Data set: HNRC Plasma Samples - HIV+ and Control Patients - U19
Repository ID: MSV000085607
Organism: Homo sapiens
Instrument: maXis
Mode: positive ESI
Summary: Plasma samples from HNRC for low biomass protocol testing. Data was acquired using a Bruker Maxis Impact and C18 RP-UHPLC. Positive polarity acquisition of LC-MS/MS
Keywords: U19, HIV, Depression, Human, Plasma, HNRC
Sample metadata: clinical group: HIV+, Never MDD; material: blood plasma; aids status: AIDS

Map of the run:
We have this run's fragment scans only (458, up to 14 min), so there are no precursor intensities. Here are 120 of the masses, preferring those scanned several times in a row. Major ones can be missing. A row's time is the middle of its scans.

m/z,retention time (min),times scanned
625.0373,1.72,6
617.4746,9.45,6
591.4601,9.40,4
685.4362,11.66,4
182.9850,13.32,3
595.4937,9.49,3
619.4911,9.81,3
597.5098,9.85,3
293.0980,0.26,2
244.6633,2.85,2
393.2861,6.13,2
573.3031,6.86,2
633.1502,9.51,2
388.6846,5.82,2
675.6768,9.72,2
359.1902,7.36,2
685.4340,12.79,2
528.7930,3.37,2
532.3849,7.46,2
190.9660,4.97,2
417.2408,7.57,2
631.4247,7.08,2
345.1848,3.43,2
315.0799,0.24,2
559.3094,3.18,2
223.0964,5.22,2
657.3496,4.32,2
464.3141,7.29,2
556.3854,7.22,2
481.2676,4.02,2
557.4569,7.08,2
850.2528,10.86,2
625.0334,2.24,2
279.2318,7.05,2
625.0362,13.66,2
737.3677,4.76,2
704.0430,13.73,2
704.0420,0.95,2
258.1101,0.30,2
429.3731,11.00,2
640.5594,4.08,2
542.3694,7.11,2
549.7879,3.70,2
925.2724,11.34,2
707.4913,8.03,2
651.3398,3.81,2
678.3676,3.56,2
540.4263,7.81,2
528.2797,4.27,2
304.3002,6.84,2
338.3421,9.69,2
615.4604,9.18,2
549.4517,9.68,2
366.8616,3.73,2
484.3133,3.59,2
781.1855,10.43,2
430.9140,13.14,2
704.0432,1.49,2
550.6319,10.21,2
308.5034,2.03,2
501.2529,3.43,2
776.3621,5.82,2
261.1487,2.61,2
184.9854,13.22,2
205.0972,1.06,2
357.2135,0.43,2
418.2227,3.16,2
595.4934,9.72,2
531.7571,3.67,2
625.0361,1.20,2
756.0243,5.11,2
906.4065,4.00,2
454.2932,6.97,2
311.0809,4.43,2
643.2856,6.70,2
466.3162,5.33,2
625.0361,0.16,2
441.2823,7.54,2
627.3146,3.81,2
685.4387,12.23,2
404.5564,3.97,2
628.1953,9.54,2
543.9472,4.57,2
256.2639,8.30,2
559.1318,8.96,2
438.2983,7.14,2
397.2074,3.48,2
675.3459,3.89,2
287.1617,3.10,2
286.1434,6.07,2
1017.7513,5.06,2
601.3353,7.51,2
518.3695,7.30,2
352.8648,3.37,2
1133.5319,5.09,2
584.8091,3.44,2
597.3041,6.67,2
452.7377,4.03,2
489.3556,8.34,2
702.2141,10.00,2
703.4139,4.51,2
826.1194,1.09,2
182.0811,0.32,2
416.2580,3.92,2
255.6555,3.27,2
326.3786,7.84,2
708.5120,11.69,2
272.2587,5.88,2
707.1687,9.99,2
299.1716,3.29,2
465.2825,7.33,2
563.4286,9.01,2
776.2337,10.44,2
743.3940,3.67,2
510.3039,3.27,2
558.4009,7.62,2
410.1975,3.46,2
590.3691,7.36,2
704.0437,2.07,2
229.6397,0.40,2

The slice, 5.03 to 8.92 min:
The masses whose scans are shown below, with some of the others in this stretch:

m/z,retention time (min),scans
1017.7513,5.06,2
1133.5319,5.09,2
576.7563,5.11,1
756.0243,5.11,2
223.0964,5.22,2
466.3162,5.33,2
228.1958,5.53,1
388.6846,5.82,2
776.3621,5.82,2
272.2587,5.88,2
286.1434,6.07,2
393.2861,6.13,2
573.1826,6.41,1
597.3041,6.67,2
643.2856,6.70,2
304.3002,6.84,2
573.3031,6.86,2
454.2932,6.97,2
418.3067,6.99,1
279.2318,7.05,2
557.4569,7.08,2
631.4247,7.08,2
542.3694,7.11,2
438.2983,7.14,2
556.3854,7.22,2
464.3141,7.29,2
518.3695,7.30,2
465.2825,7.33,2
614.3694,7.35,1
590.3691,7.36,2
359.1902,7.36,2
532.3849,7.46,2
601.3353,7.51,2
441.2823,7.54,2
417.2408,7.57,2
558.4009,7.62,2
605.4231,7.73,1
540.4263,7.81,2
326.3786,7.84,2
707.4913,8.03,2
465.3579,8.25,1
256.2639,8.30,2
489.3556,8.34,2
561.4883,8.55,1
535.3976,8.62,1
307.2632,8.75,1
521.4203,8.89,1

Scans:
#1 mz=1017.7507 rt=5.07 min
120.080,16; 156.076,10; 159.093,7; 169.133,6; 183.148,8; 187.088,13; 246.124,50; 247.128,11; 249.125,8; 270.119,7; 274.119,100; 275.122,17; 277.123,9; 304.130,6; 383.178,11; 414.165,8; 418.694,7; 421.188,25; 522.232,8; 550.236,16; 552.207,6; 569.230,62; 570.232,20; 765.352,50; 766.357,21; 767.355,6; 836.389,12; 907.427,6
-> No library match. No confident formula. Low-mass fragments fit 169.133 C9H17N2O+, 120.080 C8H10N+. Possible markers: 120.080 (phenylalanine immonium).

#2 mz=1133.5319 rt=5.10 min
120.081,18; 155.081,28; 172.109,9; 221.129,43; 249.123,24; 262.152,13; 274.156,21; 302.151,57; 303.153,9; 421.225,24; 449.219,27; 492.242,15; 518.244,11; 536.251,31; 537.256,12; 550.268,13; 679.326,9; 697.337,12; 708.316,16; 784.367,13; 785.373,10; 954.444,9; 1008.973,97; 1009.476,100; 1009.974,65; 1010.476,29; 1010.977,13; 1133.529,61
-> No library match. No confident formula. Low-mass fragments fit 155.081 C7H11N2O2+, 120.081 C8H10N+. Possible markers: 120.081 (phenylalanine immonium).

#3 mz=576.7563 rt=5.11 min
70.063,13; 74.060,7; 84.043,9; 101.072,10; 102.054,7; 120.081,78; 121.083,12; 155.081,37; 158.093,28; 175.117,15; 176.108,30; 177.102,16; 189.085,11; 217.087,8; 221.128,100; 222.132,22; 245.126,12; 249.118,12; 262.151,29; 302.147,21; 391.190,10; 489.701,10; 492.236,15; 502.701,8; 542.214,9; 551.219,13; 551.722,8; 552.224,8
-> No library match. No confident formula. Low-mass fragments fit 155.081 C7H11N2O2+, 120.081 C8H10N+, 74.060 C3H8NO+. Possible markers: 120.081 (phenylalanine immonium).

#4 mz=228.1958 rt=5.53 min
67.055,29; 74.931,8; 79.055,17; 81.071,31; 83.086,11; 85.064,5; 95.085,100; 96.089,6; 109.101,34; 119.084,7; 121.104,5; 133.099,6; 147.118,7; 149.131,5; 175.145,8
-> Ion formula probably C13H26NO2+. This spectrum alone may not be enough to confirm it.
Assigned peaks: m/z 67.055 C5H7+; m/z 79.055 C6H7+; m/z 83.086 C6H11+; m/z 85.064 C5H9O+; m/z 95.085 C7H11+; m/z 109.101 C8H13+

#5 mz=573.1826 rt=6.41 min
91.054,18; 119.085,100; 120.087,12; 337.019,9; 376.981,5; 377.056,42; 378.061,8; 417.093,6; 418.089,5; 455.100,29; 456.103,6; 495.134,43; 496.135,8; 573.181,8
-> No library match. No confident formula. Precursor loses C6H6 to 495.134. Low-mass fragments fit 119.085 C9H11+, 91.054 C7H7+. Possible markers: 91.054 (benzyl or tropylium).

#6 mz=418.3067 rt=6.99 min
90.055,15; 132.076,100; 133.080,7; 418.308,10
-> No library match. Ranked ion formulas (unconfirmed): C24H40N3O3+ 0.88. The first would be C24H39N3O3 as [M+H]+. Assuming C24H40N3O3+: assigned ions: 132.076 C4H10N3O2+, 90.055 C3H8NO2+.

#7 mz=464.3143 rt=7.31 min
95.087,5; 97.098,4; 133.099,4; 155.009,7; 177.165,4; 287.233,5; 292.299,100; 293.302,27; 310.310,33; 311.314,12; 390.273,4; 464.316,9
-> Likely the lipid LPE O-18:2 (C23H46NO6P, [M+H]+). A better scan would help confirm this.
Assigned peaks: m/z 155.009 C3H8O5P+; m/z 177.165 C13H21+; m/z 292.299 C20H38N+; m/z 310.310 C20H40NO+; m/z 464.316 C23H47NO6P+ (precursor)

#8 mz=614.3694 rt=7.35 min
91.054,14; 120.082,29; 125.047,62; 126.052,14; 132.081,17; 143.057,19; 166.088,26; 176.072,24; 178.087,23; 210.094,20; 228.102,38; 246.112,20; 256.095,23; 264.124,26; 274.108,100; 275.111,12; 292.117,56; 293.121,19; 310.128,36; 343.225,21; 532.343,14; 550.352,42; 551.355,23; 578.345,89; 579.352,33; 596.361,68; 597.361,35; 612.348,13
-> Ion formula probably C35H52NO8+.

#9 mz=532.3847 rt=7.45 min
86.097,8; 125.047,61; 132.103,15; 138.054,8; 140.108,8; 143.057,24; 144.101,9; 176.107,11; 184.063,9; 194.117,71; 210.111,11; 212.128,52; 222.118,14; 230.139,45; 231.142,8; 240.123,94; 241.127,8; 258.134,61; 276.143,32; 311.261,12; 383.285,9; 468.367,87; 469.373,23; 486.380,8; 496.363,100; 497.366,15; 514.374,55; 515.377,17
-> Likely formula C28H53NO8 ([M+H]+, ion C28H54NO8+).
Assigned peaks: m/z 86.097 C5H12N+; m/z 125.047 C6H7NO2+•; m/z 132.103 C6H14NO2+; m/z 140.108 C8H14NO+; m/z 144.101 C7H14NO2+; m/z 176.107 C11H14NO+; m/z 194.117 C11H16NO2+; m/z 212.128 C11H18NO3+; m/z 240.123 C12H18NO4+; m/z 258.134 C12H20NO5+; m/z 468.367 C27H50NO5+; m/z 486.380 C27H52NO6+; m/z 496.363 C28H50NO6+; m/z 514.374 C28H52NO7+

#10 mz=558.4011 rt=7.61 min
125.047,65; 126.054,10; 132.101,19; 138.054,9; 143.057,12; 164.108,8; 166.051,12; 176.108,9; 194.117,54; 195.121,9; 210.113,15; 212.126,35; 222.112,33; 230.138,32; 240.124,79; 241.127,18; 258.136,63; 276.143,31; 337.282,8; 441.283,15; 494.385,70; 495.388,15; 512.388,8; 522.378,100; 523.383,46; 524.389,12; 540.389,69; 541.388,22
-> Likely formula C30H55NO8 ([M+H]+, ion C30H56NO8+).
Assigned peaks: m/z 125.047 C6H7NO2+•; m/z 132.101 C6H14NO2+; m/z 164.108 C10H14NO+; m/z 194.117 C11H16NO2+; m/z 210.113 C11H16NO3+; m/z 222.112 C12H16NO3+; m/z 230.138 C11H20NO4+; m/z 276.143 C12H22NO6+; m/z 441.283 C24H41O7+; m/z 494.385 C29H52NO5+; m/z 522.378 C30H52NO6+; m/z 540.389 C30H54NO7+

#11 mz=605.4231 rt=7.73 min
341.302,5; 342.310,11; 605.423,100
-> The ion is C30H62NaO10+. Another ion of the same compound would help confirm this.

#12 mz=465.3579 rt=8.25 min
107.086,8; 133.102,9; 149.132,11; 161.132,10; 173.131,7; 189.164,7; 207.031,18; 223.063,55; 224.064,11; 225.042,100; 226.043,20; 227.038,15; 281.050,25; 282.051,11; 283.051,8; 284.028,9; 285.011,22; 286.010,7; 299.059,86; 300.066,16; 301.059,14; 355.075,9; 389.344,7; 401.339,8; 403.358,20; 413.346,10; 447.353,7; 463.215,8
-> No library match. No confident formula. Low-mass fragments fit 161.132 C12H17+, 149.132 C11H17+, 107.086 C8H11+.

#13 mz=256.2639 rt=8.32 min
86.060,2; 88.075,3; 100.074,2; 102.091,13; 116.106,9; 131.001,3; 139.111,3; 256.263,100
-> Likely formula C16H33NO ([M+H]+, ion C16H34NO+).
Structure candidates for C16H33NO [M+H]+, most likely first: Palmitamide, CCCCCCCCCCCCCCCC(N)=O, p=0.23; not listed, p=0.77
Assigned peaks: m/z 86.060 C4H8NO+; m/z 102.091 C5H12NO+; m/z 139.111 C9H15O+; m/z 256.263 C16H34NO+ (precursor)

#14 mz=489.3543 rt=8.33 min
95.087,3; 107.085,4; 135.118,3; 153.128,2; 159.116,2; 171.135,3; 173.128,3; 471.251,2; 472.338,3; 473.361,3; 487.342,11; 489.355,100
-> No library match. No confident formula. Low-mass fragments fit 173.128 C8H17N2O2+, 153.128 C10H17O+, 107.085 C8H11+.

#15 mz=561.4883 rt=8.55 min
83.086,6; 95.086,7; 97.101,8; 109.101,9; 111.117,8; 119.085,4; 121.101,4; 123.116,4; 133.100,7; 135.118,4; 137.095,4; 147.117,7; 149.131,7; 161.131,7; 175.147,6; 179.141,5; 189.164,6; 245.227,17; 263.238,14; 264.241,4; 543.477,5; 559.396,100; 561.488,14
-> The ion is C36H65O4+.

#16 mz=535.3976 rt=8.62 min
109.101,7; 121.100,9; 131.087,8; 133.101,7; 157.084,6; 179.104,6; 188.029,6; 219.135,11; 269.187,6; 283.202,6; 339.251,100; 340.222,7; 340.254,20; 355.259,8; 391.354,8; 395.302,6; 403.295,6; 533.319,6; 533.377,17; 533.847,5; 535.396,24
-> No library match. No confident formula. Low-mass fragments fit 133.101 C10H13+, 109.101 C8H13+.

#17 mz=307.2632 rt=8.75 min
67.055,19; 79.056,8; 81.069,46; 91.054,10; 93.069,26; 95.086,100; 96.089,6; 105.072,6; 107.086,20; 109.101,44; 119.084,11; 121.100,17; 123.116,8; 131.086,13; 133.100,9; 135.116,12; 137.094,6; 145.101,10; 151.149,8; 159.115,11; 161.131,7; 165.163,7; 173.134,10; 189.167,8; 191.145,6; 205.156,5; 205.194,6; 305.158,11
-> Likely formula C20H34O2 ([M+H]+, ion C20H35O2+). Likely class: Fatty Acyls.
Assigned peaks: m/z 67.055 C5H7+; m/z 81.069 C6H9+; m/z 91.054 C7H7+; m/z 93.069 C7H9+; m/z 95.086 C7H11+; m/z 107.086 C8H11+; m/z 109.101 C8H13+; m/z 121.100 C9H13+; m/z 123.116 C9H15+; m/z 131.086 C10H11+; m/z 135.116 C10H15+; m/z 145.101 C11H13+; m/z 165.163 C12H21+

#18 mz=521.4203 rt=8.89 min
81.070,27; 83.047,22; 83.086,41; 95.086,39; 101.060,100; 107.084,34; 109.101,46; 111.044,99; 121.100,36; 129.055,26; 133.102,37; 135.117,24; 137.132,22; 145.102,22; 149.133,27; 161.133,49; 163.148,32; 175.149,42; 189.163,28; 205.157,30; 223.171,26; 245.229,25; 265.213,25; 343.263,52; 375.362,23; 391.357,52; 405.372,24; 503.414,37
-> Ion formula probably C32H57O5+. A better scan would help confirm this.
Assigned peaks: m/z 81.070 C6H9+; m/z 83.086 C6H11+; m/z 95.086 C7H11+; m/z 101.060 C5H9O2+; m/z 109.101 C8H13+; m/z 111.044 C6H7O2+; m/z 121.100 C9H13+; m/z 129.055 C6H9O3+; m/z 135.117 C10H15+; m/z 137.132 C10H17+; m/z 161.133 C12H17+; m/z 163.148 C12H19+; m/z 175.149 C13H19+; m/z 189.163 C14H21+; m/z 375.362 C26H47O+; m/z 391.357 C26H47O2+; m/z 405.372 C27H49O2+

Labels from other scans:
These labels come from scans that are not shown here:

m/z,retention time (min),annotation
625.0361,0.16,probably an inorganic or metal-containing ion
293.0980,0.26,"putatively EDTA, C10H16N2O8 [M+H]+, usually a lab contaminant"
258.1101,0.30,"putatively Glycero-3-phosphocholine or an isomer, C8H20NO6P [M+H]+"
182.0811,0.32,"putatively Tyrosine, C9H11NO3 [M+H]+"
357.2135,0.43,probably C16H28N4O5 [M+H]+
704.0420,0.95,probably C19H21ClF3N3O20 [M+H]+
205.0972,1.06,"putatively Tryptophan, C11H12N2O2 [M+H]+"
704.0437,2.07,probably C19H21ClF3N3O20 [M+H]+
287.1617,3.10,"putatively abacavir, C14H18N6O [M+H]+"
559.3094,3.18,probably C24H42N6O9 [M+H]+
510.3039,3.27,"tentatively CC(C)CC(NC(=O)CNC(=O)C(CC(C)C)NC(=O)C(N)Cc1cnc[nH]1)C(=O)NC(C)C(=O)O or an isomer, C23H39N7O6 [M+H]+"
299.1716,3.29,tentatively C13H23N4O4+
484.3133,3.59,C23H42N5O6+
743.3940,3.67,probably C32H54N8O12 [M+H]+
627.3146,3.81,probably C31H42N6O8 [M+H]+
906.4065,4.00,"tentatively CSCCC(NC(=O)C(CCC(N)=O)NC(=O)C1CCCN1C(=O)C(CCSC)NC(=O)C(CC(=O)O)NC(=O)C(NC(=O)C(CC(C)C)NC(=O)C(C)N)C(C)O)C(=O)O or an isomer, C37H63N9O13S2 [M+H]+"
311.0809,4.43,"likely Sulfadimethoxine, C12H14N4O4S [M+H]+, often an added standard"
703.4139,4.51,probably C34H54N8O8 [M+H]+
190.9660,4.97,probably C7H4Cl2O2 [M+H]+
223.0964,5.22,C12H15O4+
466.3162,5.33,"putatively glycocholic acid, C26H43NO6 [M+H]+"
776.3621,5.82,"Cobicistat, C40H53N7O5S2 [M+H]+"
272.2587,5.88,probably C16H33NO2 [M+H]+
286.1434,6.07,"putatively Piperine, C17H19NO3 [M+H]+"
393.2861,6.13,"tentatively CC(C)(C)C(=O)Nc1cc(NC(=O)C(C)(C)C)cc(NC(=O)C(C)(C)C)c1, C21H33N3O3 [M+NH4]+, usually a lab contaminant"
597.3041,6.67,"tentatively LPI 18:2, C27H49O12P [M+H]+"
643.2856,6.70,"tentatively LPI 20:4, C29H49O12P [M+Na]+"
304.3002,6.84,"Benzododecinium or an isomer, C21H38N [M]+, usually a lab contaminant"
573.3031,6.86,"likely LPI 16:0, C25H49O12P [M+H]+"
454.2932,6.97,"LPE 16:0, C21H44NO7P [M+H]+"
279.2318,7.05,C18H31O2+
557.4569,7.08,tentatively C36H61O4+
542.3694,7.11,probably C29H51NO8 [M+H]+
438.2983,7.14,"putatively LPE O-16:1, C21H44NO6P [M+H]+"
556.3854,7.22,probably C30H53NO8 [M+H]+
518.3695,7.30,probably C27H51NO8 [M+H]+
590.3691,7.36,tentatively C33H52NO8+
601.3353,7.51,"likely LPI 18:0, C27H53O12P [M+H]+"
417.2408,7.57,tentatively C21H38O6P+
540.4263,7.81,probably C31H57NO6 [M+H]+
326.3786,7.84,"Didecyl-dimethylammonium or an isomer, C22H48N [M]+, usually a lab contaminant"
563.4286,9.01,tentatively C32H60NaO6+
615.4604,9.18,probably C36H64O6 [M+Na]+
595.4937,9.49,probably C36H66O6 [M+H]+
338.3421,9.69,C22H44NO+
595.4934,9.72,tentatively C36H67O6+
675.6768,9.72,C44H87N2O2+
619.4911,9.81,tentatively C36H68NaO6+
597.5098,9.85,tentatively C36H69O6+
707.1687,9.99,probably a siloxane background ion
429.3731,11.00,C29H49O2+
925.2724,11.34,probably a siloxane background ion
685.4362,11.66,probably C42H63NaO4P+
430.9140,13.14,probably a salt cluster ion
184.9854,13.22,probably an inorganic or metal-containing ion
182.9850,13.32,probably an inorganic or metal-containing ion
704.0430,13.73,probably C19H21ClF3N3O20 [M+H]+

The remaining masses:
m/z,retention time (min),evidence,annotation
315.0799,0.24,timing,"probably [M+Na]+ of the molecule that gives 293.0980 (putatively EDTA), usually a lab contaminant"
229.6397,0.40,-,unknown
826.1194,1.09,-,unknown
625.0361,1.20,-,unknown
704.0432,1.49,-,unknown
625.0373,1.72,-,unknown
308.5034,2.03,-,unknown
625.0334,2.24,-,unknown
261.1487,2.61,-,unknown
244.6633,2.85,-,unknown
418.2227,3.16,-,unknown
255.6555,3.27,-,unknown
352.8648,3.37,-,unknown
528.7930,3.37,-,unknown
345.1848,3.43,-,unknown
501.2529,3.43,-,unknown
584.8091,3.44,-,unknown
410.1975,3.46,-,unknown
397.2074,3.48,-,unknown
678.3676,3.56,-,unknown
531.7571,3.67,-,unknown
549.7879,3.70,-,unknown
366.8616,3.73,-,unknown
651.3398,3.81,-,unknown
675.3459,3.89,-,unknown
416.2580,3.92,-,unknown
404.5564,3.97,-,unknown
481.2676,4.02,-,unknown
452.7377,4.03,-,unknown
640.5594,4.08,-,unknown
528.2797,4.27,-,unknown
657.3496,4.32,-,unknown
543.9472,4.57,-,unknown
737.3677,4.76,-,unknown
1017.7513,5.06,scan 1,unknown
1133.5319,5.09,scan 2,unknown
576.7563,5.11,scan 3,unknown
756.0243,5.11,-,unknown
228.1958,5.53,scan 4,tentatively C13H26NO2+
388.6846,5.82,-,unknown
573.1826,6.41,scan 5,unknown
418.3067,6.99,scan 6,unknown
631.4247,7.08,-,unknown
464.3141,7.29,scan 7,"likely LPE O-18:2, C23H46NO6P [M+H]+"
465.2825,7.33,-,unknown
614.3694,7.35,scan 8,tentatively C35H52NO8+
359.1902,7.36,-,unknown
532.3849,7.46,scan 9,probably C28H53NO8 [M+H]+
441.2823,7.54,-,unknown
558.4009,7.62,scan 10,probably C30H55NO8 [M+H]+
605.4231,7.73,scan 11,probably C30H62NaO10+
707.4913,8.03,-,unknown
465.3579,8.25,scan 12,unknown
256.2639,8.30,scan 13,probably C16H33NO [M+H]+
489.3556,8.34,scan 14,unknown
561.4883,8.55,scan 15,probably C36H65O4+
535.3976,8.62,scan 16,unknown
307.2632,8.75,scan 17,probably C20H34O2 [M+H]+
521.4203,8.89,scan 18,tentatively C32H57O5+
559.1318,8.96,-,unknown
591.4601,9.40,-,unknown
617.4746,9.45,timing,probably [M+Na]+ of the molecule that gives 595.4937 (C36H66O6)
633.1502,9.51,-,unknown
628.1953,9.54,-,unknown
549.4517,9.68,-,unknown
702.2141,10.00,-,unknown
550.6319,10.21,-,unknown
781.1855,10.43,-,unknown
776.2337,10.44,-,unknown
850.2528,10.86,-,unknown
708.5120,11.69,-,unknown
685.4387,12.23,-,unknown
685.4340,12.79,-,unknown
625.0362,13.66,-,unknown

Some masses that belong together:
- At 0.26 min, 2 masses probably come from one molecule, putatively EDTA (C10H16N2O8), usually a lab contaminant: 293.0980 [M+H]+ and 315.0799 [M+Na]+.
- At 9.49 min, 2 masses probably come from one molecule, C36H66O6: 595.4937 [M+H]+ and 617.4746 [M+Na]+.